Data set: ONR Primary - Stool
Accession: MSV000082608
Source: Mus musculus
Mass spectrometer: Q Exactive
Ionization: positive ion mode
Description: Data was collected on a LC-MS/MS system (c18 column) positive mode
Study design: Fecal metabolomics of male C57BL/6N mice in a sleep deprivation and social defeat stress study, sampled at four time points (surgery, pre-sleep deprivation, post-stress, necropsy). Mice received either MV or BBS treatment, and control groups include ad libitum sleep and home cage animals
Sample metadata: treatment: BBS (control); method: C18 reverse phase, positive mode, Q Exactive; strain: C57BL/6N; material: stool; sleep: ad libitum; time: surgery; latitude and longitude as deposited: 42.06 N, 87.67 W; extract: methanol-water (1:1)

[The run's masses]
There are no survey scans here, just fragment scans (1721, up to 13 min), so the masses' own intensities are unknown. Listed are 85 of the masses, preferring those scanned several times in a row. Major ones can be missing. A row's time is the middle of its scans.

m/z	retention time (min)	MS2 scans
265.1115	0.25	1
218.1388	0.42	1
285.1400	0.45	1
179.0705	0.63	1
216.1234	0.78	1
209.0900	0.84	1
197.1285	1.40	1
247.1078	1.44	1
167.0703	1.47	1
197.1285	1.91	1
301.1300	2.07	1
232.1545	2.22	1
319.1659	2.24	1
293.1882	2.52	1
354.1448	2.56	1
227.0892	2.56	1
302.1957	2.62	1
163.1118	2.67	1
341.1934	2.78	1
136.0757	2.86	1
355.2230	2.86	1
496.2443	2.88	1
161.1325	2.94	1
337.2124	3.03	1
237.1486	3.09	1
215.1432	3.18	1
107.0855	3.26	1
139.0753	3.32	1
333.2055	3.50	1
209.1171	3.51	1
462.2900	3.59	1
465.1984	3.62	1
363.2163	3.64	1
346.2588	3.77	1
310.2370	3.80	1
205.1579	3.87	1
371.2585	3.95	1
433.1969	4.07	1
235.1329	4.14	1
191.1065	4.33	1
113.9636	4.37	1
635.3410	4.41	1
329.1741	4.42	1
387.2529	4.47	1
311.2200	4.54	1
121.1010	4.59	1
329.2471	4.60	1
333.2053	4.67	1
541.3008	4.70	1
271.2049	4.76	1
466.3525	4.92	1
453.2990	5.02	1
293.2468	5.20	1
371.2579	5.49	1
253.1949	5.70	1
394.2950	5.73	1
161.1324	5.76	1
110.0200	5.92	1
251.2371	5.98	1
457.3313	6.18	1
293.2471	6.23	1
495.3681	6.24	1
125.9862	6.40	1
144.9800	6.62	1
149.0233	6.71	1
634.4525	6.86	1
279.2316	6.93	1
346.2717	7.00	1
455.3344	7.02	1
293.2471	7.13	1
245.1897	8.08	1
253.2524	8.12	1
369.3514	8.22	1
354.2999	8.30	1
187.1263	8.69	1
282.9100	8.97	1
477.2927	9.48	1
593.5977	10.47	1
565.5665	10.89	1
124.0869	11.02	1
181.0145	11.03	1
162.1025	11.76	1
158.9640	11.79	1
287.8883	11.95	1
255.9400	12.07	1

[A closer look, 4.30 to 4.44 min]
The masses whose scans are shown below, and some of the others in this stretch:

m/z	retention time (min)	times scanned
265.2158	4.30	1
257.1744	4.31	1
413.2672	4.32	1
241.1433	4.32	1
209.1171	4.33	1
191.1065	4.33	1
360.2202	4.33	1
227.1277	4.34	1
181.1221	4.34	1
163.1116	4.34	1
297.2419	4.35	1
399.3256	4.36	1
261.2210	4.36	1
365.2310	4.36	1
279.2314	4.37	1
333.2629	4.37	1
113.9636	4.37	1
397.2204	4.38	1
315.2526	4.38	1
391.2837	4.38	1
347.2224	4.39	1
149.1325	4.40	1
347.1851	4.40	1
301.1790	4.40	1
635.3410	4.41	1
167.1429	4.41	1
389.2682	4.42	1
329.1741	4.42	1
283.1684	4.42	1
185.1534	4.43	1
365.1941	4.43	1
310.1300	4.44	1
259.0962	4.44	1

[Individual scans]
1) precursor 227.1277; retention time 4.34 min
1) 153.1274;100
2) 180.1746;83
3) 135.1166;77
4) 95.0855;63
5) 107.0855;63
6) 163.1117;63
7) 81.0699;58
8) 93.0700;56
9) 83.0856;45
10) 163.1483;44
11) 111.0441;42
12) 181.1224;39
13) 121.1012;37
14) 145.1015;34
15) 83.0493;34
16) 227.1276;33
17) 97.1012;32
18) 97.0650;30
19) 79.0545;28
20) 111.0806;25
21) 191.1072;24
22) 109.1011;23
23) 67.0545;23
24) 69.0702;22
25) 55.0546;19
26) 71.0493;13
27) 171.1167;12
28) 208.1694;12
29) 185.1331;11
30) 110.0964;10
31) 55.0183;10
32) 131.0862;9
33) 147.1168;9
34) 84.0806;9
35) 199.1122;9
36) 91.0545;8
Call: Composition C12H19O4+; not identified further.
Annotated peaks:
  m/z 55.0183 C3H3O+ loss of C9H16O3
  m/z 55.0546 C4H7+ loss of C8H12O4
  m/z 67.0545 C5H7+ loss of C7H12O4
  m/z 69.0702 C5H9+ loss of C7H10O4
  m/z 71.0493 C4H7O+ loss of C8H12O3
  m/z 79.0545 C6H7+ loss of C6H12O4
  m/z 81.0699 C6H9+ loss of C6H10O4
  m/z 83.0493 C5H7O+ loss of C7H12O3
  m/z 83.0856 C6H11+ loss of C6H8O4
  m/z 91.0545 C7H7+ loss of C5H12O4
  m/z 93.0700 C7H9+ loss of C5H10O4
  m/z 95.0855 C7H11+ loss of C5H8O4
  m/z 97.0650 C6H9O+ loss of C6H10O3
  m/z 97.1012 C7H13+ loss of C5H6O4
  m/z 107.0855 C8H11+ loss of C4H8O4
  m/z 109.1011 C8H13+ loss of C4H6O4
  m/z 111.0441 C6H7O2+ loss of C6H12O2
  m/z 111.0806 C7H11O+ loss of C5H8O3
  m/z 121.1012 C9H13+ loss of C3H6O4
  m/z 131.0862 C10H11+
  m/z 135.1166 C10H15+ loss of C2H4O4
  m/z 145.1015 C11H13+
  m/z 147.1168 C11H15+ loss of CH4O4
  m/z 153.1274 C10H17O+ loss of C2H2O3
  m/z 163.1117 C11H15O+ loss of CH2O2 + H2O
  m/z 181.1224 C11H17O2+ loss of CH2O2
  m/z 191.1072 C12H15O2+ loss of 2 H2O
  m/z 227.1276 C12H19O4+ precursor

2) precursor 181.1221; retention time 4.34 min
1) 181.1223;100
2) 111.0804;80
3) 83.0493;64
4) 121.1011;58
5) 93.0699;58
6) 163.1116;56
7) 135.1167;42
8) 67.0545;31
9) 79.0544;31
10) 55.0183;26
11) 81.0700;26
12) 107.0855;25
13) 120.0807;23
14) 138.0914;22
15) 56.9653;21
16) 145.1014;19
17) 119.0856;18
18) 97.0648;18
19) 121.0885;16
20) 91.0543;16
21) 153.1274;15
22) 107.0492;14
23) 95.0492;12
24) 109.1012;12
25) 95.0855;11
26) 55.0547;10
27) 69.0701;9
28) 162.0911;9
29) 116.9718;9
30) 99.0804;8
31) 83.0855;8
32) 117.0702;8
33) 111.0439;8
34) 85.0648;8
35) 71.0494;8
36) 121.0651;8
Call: Level 3: C11H16O2 | [M+H]+ | Dihydroactinidiolide or isomer | C1(=O)C=C2C(C)(C)CCCC2(C)O1.
Annotated peaks:
  m/z 55.0183 C3H3O+ loss of C8H14O
  m/z 55.0547 C4H7+ loss of C7H10O2
  m/z 67.0545 C5H7+ loss of C6H10O2
  m/z 69.0701 C5H9+ loss of C6H8O2
  m/z 79.0544 C6H7+ loss of C5H10O2
  m/z 81.0700 C6H9+ loss of C5H8O2
  m/z 91.0543 C7H7+ loss of C4H10O2
  m/z 93.0699 C7H9+ loss of C4H8O2
  m/z 95.0492 C6H7O+ loss of C5H10O
  m/z 95.0855 C7H11+ loss of C4H6O2
  m/z 97.0648 C6H9O+ loss of C5H8O
  m/z 107.0492 C7H7O+ loss of C4H10O
  m/z 107.0855 C8H11+ loss of C3H6O2
  m/z 109.1012 C8H13+ loss of C3H4O2
  m/z 111.0804 C7H11O+ loss of C4H6O
  m/z 119.0856 C9H11+ loss of C2H6O2
  m/z 121.0651 C8H9O+ loss of C3H8O
  m/z 121.1011 C9H13+ loss of C2H4O2
  m/z 135.1167 C10H15+ loss of CH2O2
  m/z 145.1014 C11H13+ loss of 2 H2O
  m/z 163.1116 C11H15O+ loss of H2O
  m/z 181.1223 C11H17O2+ precursor

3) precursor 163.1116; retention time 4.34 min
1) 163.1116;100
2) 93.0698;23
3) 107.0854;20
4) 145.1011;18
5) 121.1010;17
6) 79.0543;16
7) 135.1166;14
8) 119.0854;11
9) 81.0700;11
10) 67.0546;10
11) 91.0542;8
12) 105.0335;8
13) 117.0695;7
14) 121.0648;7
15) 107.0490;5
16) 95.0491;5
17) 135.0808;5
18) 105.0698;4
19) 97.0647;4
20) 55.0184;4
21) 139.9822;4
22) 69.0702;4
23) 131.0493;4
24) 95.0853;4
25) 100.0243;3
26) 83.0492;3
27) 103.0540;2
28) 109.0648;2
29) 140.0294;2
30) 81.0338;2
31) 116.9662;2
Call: Elutes with scan 2, and the two masses fit one molecule, C11H16O2, as [M+H]+ there and [M+H-H2O]+ here. The ion is then C11H15O+.
Annotated peaks:
  m/z 55.0184 C3H3O+ loss of C8H12
  m/z 67.0546 C5H7+ loss of C6H8O
  m/z 69.0702 C5H9+ loss of C6H6O
  m/z 79.0543 C6H7+ loss of C5H8O
  m/z 81.0338 C5H5O+ loss of C6H10
  m/z 81.0700 C6H9+ loss of C5H6O
  m/z 83.0492 C5H7O+ loss of C6H8
  m/z 91.0542 C7H7+ loss of C4H8O
  m/z 93.0698 C7H9+ loss of C4H6O
  m/z 95.0491 C6H7O+ loss of C5H8
  m/z 95.0853 C7H11+ loss of C4H4O
  m/z 97.0647 C6H9O+ loss of C5H6
  m/z 103.0540 C8H7+ loss of C3H8O
  m/z 105.0698 C8H9+ loss of C3H6O
  m/z 107.0490 C7H7O+ loss of C4H8
  m/z 107.0854 C8H11+ loss of C3H4O
  m/z 109.0648 C7H9O+ loss of C4H6
  m/z 117.0695 C9H9+ loss of C2H6O
  m/z 119.0854 C9H11+ loss of C2H4O
  m/z 121.0648 C8H9O+ loss of C3H6
  m/z 121.1010 C9H13+ loss of C2H2O
  m/z 135.0808 C9H11O+ loss of C2H4
  m/z 135.1166 C10H15+ loss of CO
  m/z 145.1011 C11H13+ loss of H2O
  m/z 163.1116 C11H15O+ precursor

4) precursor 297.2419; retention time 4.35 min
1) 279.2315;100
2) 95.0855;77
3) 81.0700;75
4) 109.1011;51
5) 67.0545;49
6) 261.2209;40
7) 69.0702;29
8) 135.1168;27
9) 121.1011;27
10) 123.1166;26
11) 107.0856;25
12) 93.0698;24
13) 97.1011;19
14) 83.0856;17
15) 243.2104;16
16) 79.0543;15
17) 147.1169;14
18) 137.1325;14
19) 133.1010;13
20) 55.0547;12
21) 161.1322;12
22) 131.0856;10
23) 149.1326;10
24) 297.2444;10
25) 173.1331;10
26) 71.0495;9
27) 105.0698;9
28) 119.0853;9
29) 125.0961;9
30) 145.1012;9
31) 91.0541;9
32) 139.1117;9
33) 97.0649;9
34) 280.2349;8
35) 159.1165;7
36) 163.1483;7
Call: Composition C18H33O3+; not identified further.
Annotated peaks:
  m/z 55.0547 C4H7+
  m/z 67.0545 C5H7+
  m/z 69.0702 C5H9+
  m/z 71.0495 C4H7O+
  m/z 79.0543 C6H7+
  m/z 81.0700 C6H9+
  m/z 83.0856 C6H11+
  m/z 91.0541 C7H7+
  m/z 93.0698 C7H9+
  m/z 95.0855 C7H11+
  m/z 97.0649 C6H9O+
  m/z 97.1011 C7H13+
  m/z 105.0698 C8H9+
  m/z 107.0856 C8H11+ loss of C10H22O3
  m/z 109.1011 C8H13+ loss of C10H20O3
  m/z 119.0853 C9H11+
  m/z 121.1011 C9H13+ loss of C9H20O3
  m/z 123.1166 C9H15+ loss of C9H18O3
  m/z 125.0961 C8H13O+ loss of C10H20O2
  m/z 131.0856 C10H11+
  m/z 133.1010 C10H13+
  m/z 135.1168 C10H15+ loss of C8H18O3
  m/z 137.1325 C10H17+ loss of C8H16O3
  m/z 139.1117 C9H15O+ loss of C9H18O2
  m/z 145.1012 C11H13+
  m/z 147.1169 C11H15+
  m/z 149.1326 C11H17+ loss of C7H16O3
  m/z 159.1165 C12H15+
  m/z 161.1322 C12H17+
  m/z 163.1483 C12H19+ loss of C6H14O3
  m/z 243.2104 C18H27+ loss of 3 H2O
  m/z 261.2209 C18H29O+ loss of 2 H2O
  m/z 279.2315 C18H31O2+ loss of H2O
  m/z 297.2444 C18H33O3+ precursor

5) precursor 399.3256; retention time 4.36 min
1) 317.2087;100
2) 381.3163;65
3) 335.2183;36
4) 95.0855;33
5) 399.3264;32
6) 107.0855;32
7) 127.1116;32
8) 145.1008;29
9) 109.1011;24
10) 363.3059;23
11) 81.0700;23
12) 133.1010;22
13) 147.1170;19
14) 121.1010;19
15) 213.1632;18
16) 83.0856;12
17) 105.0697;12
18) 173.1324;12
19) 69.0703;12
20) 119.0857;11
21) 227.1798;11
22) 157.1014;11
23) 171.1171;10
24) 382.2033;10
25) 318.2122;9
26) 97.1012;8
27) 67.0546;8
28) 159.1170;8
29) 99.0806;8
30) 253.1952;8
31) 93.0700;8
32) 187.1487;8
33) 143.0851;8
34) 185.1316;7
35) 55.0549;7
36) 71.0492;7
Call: Composition C27H43O2+; not identified further. Likely class: Steroids and steroid derivatives.
Annotated peaks:
  m/z 55.0549 C4H7+
  m/z 67.0546 C5H7+
  m/z 69.0703 C5H9+
  m/z 71.0492 C4H7O+
  m/z 81.0700 C6H9+
  m/z 83.0856 C6H11+
  m/z 93.0700 C7H9+
  m/z 95.0855 C7H11+
  m/z 97.1012 C7H13+
  m/z 99.0806 C6H11O+
  m/z 105.0697 C8H9+
  m/z 107.0855 C8H11+
  m/z 109.1011 C8H13+
  m/z 119.0857 C9H11+
  m/z 121.1010 C9H13+
  m/z 127.1116 C8H15O+
  m/z 133.1010 C10H13+
  m/z 143.0851 C11H11+
  m/z 145.1008 C11H13+
  m/z 147.1170 C11H15+
  m/z 157.1014 C12H13+
  m/z 159.1170 C12H15+
  m/z 171.1171 C13H15+
  m/z 173.1324 C13H17+
  m/z 185.1316 C14H17+
  m/z 187.1487 C14H19+
  m/z 213.1632 C16H21+ loss of C11H22O2
  m/z 227.1798 C17H23+ loss of C10H20O2
  m/z 253.1952 C19H25+ loss of C8H18O2
  m/z 363.3059 C27H39+ loss of 2 H2O
  m/z 381.3163 C27H41O+ loss of H2O
  m/z 399.3264 C27H43O2+ precursor
Chance of each structure for C27H44O3 [M+H-H2O]+:
  Secalciferol, C=C1CCC(O)CC1=CC=C1CCCC2(C)C1CCC2C(C)CCC(O)C(C)(C)O (11%)
  not listed (89%)

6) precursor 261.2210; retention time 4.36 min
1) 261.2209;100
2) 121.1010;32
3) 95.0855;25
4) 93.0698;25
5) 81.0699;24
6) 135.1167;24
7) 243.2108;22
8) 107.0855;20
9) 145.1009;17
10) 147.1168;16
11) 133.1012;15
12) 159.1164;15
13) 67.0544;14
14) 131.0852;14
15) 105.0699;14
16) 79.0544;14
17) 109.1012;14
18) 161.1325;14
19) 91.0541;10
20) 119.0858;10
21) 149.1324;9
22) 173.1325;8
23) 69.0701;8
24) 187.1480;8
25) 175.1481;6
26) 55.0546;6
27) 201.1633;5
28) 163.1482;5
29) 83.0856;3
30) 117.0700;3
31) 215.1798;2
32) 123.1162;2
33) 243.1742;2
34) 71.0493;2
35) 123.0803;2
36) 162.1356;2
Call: Composition C18H29O+; not identified further.
Annotated peaks:
  m/z 55.0546 C4H7+
  m/z 67.0544 C5H7+ loss of C13H22O
  m/z 69.0701 C5H9+ loss of C13H20O
  m/z 71.0493 C4H7O+ loss of C14H22
  m/z 79.0544 C6H7+ loss of C12H22O
  m/z 81.0699 C6H9+ loss of C12H20O
  m/z 83.0856 C6H11+ loss of C12H18O
  m/z 91.0541 C7H7+ loss of C11H22O
  m/z 93.0698 C7H9+ loss of C11H20O
  m/z 95.0855 C7H11+ loss of C11H18O
  m/z 105.0699 C8H9+ loss of C10H20O
  m/z 107.0855 C8H11+ loss of C10H18O
  m/z 109.1012 C8H13+ loss of C10H16O
  m/z 117.0700 C9H9+ loss of C9H20O
  m/z 119.0858 C9H11+ loss of C9H18O
  m/z 121.1010 C9H13+ loss of C9H16O
  m/z 123.0803 C8H11O+ loss of C10H18
  m/z 123.1162 C9H15+ loss of C9H14O
  m/z 131.0852 C10H11+ loss of C8H18O
  m/z 133.1012 C10H13+ loss of C8H16O
  m/z 135.1167 C10H15+ loss of C8H14O
  m/z 145.1009 C11H13+ loss of C7H16O
  m/z 147.1168 C11H15+ loss of C7H14O
  m/z 149.1324 C11H17+ loss of C7H12O
  m/z 159.1164 C12H15+ loss of C6H14O
  m/z 161.1325 C12H17+ loss of C6H12O
  m/z 163.1482 C12H19+ loss of C6H10O
  m/z 173.1325 C13H17+ loss of C5H12O
  m/z 175.1481 C13H19+ loss of C5H10O
  m/z 187.1480 C14H19+ loss of C4H10O
  m/z 201.1633 C15H21+ loss of C3H8O
  m/z 215.1798 C16H23+ loss of C2H6O
  m/z 243.2108 C18H27+ loss of H2O
  m/z 261.2209 C18H29O+ precursor

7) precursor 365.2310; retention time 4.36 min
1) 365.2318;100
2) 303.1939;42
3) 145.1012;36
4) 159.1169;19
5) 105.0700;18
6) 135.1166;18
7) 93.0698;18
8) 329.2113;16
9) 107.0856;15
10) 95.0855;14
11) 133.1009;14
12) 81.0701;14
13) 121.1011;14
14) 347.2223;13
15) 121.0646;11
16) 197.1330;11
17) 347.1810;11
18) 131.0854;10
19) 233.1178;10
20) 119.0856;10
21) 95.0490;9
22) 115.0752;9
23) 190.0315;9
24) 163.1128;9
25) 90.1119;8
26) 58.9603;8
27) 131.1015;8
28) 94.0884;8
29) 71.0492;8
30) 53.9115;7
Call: Best ion formula, uncertain: C21H33O5+.
Annotated peaks:
  m/z 71.0492 C4H7O+
  m/z 81.0701 C6H9+
  m/z 93.0698 C7H9+
  m/z 95.0490 C6H7O+
  m/z 95.0855 C7H11+
  m/z 105.0700 C8H9+
  m/z 107.0856 C8H11+
  m/z 115.0752 C6H11O2+
  m/z 119.0856 C9H11+
  m/z 121.0646 C8H9O+
  m/z 121.1011 C9H13+
  m/z 131.0854 C10H11+
  m/z 133.1009 C10H13+
  m/z 135.1166 C10H15+
  m/z 145.1012 C11H13+
  m/z 159.1169 C12H15+
  m/z 197.1330 C15H17+
  m/z 233.1178 C14H17O3+ loss of C7H16O2
  m/z 329.2113 C21H29O3+ loss of 2 H2O
  m/z 347.2223 C21H31O4+ loss of H2O
  m/z 365.2318 C21H33O5+ precursor
Chance of each structure for C21H32O5 [M+H]+:
  Tetrahydrocortisone, CC12CCC(O)CC1CCC1C2C(=O)CC2(C)C1CCC2(O)C(=O)CO (10%)
  not listed (90%)

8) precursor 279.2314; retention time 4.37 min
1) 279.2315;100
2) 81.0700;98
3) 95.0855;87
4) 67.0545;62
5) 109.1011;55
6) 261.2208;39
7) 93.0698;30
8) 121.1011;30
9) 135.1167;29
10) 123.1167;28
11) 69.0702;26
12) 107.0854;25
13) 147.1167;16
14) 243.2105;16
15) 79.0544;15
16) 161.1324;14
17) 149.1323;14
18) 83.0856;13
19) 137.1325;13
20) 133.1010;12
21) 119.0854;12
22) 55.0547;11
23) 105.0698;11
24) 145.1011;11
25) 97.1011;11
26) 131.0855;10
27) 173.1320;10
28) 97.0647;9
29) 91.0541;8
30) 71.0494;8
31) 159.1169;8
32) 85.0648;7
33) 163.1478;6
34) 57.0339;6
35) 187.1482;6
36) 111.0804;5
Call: Composition C18H31O2+; not identified further. Likely class: Fatty Acyls.
Annotated peaks:
  m/z 55.0547 C4H7+
  m/z 57.0339 C3H5O+
  m/z 67.0545 C5H7+
  m/z 69.0702 C5H9+
  m/z 71.0494 C4H7O+
  m/z 79.0544 C6H7+
  m/z 81.0700 C6H9+ loss of C12H22O2
  m/z 83.0856 C6H11+ loss of C12H20O2
  m/z 85.0648 C5H9O+ loss of C13H22O
  m/z 91.0541 C7H7+ loss of C11H24O2
  m/z 93.0698 C7H9+ loss of C11H22O2
  m/z 95.0855 C7H11+ loss of C11H20O2
  m/z 97.0647 C6H9O+ loss of C12H22O
  m/z 97.1011 C7H13+ loss of C11H18O2
  m/z 105.0698 C8H9+ loss of C10H22O2
  m/z 107.0854 C8H11+ loss of C10H20O2
  m/z 109.1011 C8H13+ loss of C10H18O2
  m/z 111.0804 C7H11O+ loss of C11H20O
  m/z 119.0854 C9H11+ loss of C9H20O2
  m/z 121.1011 C9H13+ loss of C9H18O2
  m/z 123.1167 C9H15+ loss of C9H16O2
  m/z 131.0855 C10H11+
  m/z 133.1010 C10H13+ loss of C8H18O2
  m/z 135.1167 C10H15+ loss of C8H16O2
  m/z 137.1325 C10H17+ loss of C8H14O2
  m/z 145.1011 C11H13+
  m/z 147.1167 C11H15+ loss of C7H16O2
  m/z 149.1323 C11H17+ loss of C7H14O2
  m/z 161.1324 C12H17+ loss of C6H14O2
  m/z 163.1478 C12H19+ loss of C6H12O2
  m/z 243.2105 C18H27+ loss of 2 H2O
  m/z 261.2208 C18H29O+ loss of H2O
  m/z 279.2315 C18H31O2+ precursor

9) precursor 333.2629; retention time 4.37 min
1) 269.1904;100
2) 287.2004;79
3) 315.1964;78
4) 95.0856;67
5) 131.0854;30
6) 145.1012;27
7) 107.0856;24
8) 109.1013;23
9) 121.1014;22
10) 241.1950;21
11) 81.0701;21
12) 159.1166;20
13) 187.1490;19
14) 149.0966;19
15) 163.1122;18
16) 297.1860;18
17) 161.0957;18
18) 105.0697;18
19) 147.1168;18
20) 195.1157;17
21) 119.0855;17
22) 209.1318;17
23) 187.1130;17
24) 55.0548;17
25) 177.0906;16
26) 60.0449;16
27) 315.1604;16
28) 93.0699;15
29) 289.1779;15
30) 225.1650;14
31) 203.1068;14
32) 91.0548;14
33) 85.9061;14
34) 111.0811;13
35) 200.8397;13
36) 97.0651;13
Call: Small ions: 147.1168 C11H15+, 145.1012 C11H13+, 131.0854 C10H11+, 121.1014 C9H13+, 119.0855 C9H11+, 109.1013 C8H13+, 107.0856 C8H11+, 105.0697 C8H9+, 97.0651 C6H9O+, 95.0856 C7H11+, 93.0699 C7H9+, 91.0548 C7H7+, 81.0701 C6H9+, 60.0449 C2H6NO+, 55.0548 C4H7+. No confident formula. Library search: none.

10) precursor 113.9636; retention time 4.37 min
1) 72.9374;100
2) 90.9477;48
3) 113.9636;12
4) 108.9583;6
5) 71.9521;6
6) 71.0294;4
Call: Likely iron adduct ion: FeC2H4NO+.

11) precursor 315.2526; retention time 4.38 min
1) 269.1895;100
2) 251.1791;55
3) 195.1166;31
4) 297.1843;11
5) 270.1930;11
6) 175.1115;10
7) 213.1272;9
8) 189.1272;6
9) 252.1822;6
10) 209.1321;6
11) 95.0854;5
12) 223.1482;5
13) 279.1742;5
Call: Best ion formula, uncertain: C18H35O4+. This ion alone may not settle the call. Much of the strong signal is not assigned to this ion.

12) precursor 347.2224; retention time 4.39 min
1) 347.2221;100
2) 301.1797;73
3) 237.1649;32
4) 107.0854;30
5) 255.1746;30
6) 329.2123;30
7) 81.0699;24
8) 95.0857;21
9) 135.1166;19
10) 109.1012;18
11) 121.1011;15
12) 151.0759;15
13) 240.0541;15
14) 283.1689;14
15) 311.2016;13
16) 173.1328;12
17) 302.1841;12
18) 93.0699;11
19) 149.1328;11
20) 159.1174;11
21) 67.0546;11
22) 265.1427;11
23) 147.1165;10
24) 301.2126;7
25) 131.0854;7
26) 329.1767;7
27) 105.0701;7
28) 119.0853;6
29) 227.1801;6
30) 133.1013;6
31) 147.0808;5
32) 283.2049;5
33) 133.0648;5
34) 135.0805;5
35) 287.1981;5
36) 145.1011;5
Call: C21H31O4+; most likely C21H30O4 as [M+H]+. No structure assigned.
Annotated peaks:
  m/z 67.0546 C5H7+
  m/z 81.0699 C6H9+
  m/z 93.0699 C7H9+
  m/z 95.0857 C7H11+
  m/z 105.0701 C8H9+
  m/z 107.0854 C8H11+
  m/z 109.1012 C8H13+
  m/z 119.0853 C9H11+
  m/z 121.1011 C9H13+
  m/z 131.0854 C10H11+
  m/z 133.0648 C9H9O+
  m/z 133.1013 C10H13+
  m/z 135.0805 C9H11O+
  m/z 135.1166 C10H15+
  m/z 145.1011 C11H13+
  m/z 147.0808 C10H11O+
  m/z 147.1165 C11H15+
  m/z 149.1328 C11H17+ loss of C10H14O4
  m/z 151.0759 C9H11O2+ loss of C12H20O2
  m/z 159.1174 C12H15+ loss of C9H16O4
  m/z 173.1328 C13H17+ loss of C8H14O4
  m/z 227.1801 C17H23+ loss of C4H8O4
  m/z 255.1746 C18H23O+ loss of C3H8O3
  m/z 265.1427 C15H21O4+ loss of C6H10
  m/z 283.1689 C19H23O2+
  m/z 283.2049 C20H27O+ loss of CH2O2 + H2O
  m/z 301.1797 C19H25O3+ loss of C2H6O
  m/z 311.2016 C21H27O2+ loss of 2 H2O
  m/z 329.2123 C21H29O3+ loss of H2O
  m/z 347.2221 C21H31O4+ precursor
Chance of each structure for C21H32O5 [M+H-H2O]+:
  Tetrahydrocortisone, CC12CCC(O)CC1CCC1C2C(=O)CC2(C)C1CCC2(O)C(=O)CO (19%)
  not listed (81%)

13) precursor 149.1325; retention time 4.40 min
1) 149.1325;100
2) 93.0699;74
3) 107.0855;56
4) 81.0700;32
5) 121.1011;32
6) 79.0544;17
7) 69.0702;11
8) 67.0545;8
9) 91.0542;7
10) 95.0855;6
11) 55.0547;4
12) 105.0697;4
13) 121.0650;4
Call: Composition C11H17+; not identified further.
Annotated peaks:
  m/z 55.0547 C4H7+ loss of C7H10
  m/z 67.0545 C5H7+ loss of C6H10
  m/z 69.0702 C5H9+ loss of C6H8
  m/z 79.0544 C6H7+ loss of C5H10
  m/z 81.0700 C6H9+ loss of C5H8
  m/z 91.0542 C7H7+ loss of C4H10
  m/z 93.0699 C7H9+ loss of C4H8
  m/z 95.0855 C7H11+ loss of C4H6
  m/z 105.0697 C8H9+ loss of C3H8
  m/z 107.0855 C8H11+ loss of C3H6
  m/z 121.1011 C9H13+ loss of C2H4
  m/z 149.1325 C11H17+ precursor

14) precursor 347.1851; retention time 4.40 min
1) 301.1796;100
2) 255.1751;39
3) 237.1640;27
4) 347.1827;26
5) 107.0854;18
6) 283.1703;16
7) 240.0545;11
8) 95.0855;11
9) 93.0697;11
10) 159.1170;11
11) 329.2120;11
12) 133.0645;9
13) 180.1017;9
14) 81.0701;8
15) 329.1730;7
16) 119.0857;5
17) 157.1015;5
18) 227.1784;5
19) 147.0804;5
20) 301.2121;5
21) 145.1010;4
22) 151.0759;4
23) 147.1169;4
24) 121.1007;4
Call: Composition C20H27O5+; not identified further.
Annotated peaks:
  m/z 81.0701 C6H9+
  m/z 93.0697 C7H9+
  m/z 95.0855 C7H11+
  m/z 107.0854 C8H11+
  m/z 119.0857 C9H11+
  m/z 121.1007 C9H13+
  m/z 133.0645 C9H9O+
  m/z 145.1010 C11H13+
  m/z 147.0804 C10H11O+
  m/z 147.1169 C11H15+
  m/z 151.0759 C9H11O2+ loss of C11H16O3
  m/z 157.1015 C12H13+ loss of C8H14O5
  m/z 159.1170 C12H15+ loss of C8H12O5
  m/z 227.1784 C17H23+ loss of C3H4O5
  m/z 237.1640 C18H21+ loss of C2H6O5
  m/z 255.1751 C18H23O+ loss of C2H4O4
  m/z 283.1703 C19H23O2+ loss of CH2O2 + H2O
  m/z 301.1796 C19H25O3+ loss of CH2O2
  m/z 347.1827 C20H27O5+ precursor

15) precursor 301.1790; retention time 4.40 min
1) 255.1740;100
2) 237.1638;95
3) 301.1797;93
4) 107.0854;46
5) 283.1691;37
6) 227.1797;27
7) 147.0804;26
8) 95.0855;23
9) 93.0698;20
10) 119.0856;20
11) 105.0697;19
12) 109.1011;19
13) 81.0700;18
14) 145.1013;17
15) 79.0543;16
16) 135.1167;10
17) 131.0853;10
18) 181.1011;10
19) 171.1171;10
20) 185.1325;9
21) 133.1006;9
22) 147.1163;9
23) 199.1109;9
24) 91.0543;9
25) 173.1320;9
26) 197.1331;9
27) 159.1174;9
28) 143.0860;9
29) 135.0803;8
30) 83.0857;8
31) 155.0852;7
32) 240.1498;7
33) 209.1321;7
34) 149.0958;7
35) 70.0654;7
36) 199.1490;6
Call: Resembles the [M+H-H2O]+ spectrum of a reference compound (CC1(C(=O)O)CCCC2(C)C1CCC13CC(CCC21)C1(CO)OC31, m/z 317.2111); the precursor differs by -CH4. Ion formula C19H25O3+. The scaffold is a hypothesis.
Annotated peaks:
  m/z 79.0543 C6H7+
  m/z 81.0700 C6H9+
  m/z 91.0543 C7H7+
  m/z 93.0698 C7H9+
  m/z 95.0855 C7H11+
  m/z 105.0697 C8H9+ loss of C11H16O3
  m/z 107.0854 C8H11+ loss of C11H14O3
  m/z 109.1011 C8H13+ loss of C11H12O3
  m/z 119.0856 C9H11+ loss of C10H14O3
  m/z 131.0853 C10H11+ loss of C9H14O3
  m/z 133.1006 C10H13+ loss of C9H12O3
  m/z 135.1167 C10H15+ loss of C9H10O3
  m/z 143.0860 C11H11+ loss of C8H14O3
  m/z 145.1013 C11H13+ loss of C8H12O3
  m/z 147.1163 C11H15+ loss of C8H10O3
  m/z 155.0852 C12H11+ loss of C7H14O3
  m/z 159.1174 C12H15+ loss of C7H10O3
  m/z 171.1171 C13H15+ loss of C6H10O3
  m/z 173.1320 C13H17+ loss of C6H8O3
  m/z 181.1011 C14H13+ loss of C5H12O3
  m/z 185.1325 C14H17+ loss of C5H8O3
  m/z 197.1331 C15H17+ loss of C4H8O3
  m/z 199.1490 C15H19+ loss of C4H6O3
  m/z 209.1321 C16H17+ loss of C3H8O3
  m/z 227.1797 C17H23+ loss of C2H2O3
  m/z 237.1638 C18H21+ loss of CH2O2 + H2O
  m/z 255.1740 C18H23O+ loss of CH2O2
  m/z 283.1691 C19H23O2+ loss of H2O
  m/z 301.1797 C19H25O3+ precursor

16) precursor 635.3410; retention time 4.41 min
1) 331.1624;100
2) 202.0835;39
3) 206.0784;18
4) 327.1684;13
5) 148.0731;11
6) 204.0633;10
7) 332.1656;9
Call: Tentative formulas, best first: C33H48N4NaO7+ 0.13. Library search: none.

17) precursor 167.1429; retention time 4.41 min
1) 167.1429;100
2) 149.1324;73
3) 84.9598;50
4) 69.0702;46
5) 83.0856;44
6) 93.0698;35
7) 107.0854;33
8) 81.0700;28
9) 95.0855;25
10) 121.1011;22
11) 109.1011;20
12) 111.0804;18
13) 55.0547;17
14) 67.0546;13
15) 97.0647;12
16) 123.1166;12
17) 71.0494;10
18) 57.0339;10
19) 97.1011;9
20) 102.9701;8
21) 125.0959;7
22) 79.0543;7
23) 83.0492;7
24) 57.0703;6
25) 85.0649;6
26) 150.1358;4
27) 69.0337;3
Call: Composition C11H19O+; not identified further.
Annotated peaks:
  m/z 55.0547 C4H7+ loss of C7H12O
  m/z 57.0339 C3H5O+ loss of C8H14
  m/z 57.0703 C4H9+ loss of C7H10O
  m/z 67.0546 C5H7+ loss of C6H12O
  m/z 69.0337 C4H5O+ loss of C7H14
  m/z 69.0702 C5H9+ loss of C6H10O
  m/z 71.0494 C4H7O+ loss of C7H12
  m/z 79.0543 C6H7+ loss of C5H12O
  m/z 81.0700 C6H9+ loss of C5H10O
  m/z 83.0492 C5H7O+ loss of C6H12
  m/z 83.0856 C6H11+ loss of C5H8O
  m/z 85.0649 C5H9O+ loss of C6H10
  m/z 93.0698 C7H9+ loss of C4H10O
  m/z 95.0855 C7H11+ loss of C4H8O
  m/z 97.0647 C6H9O+ loss of C5H10
  m/z 97.1011 C7H13+ loss of C4H6O
  m/z 107.0854 C8H11+ loss of C3H8O
  m/z 109.1011 C8H13+ loss of C3H6O
  m/z 111.0804 C7H11O+ loss of C4H8
  m/z 121.1011 C9H13+ loss of C2H6O
  m/z 123.1166 C9H15+ loss of C2H4O
  m/z 125.0959 C8H13O+ loss of C3H6
  m/z 149.1324 C11H17+ loss of H2O
  m/z 167.1429 C11H19O+ precursor

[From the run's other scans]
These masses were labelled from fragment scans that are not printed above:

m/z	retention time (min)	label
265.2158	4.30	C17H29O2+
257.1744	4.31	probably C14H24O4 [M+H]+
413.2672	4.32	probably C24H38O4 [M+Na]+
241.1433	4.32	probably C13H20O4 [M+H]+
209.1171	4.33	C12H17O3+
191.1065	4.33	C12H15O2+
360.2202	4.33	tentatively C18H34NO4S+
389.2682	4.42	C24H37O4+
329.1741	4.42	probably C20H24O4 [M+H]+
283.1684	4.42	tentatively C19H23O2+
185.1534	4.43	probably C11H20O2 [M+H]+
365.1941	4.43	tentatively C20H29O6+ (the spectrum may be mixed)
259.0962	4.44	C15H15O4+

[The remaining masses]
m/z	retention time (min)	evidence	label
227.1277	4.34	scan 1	C12H19O4+
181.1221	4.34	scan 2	tentatively Dihydroactinidiolide or an isomer, C11H16O2 [M+H]+
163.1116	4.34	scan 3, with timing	probably [M+H-H2O]+ of the molecule that gives 181.1221 (tentatively Dihydroactinidiolide or an isomer)
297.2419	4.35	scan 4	C18H33O3+
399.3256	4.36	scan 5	C27H43O2+
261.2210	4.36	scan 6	C18H29O+
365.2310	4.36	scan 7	tentatively C21H33O5+
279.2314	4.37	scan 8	C18H31O2+
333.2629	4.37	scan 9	unassigned
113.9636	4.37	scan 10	probably an iron adduct ion
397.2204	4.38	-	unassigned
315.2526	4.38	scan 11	tentatively C18H35O4+ (the spectrum may be mixed)
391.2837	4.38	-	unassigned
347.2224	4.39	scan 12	probably C21H30O4 [M+H]+
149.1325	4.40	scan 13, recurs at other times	C11H17+ (perhaps background, or a peak's tail)
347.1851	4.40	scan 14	C20H27O5+
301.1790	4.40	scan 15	C19H25O3+
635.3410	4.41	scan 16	unassigned
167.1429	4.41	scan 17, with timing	probably [M+H-H2O]+ of the molecule that gives 185.1534 (C11H20O2)
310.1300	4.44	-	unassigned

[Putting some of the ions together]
- At 4.34 min, 2 masses probably come from one molecule, tentatively Dihydroactinidiolide or an isomer (C11H16O2): 181.1221 [M+H]+ and 163.1116 [M+H-H2O]+.
- At 4.43 min, 2 masses probably come from one molecule, C11H20O2: 185.1534 [M+H]+ and 167.1429 [M+H-H2O]+.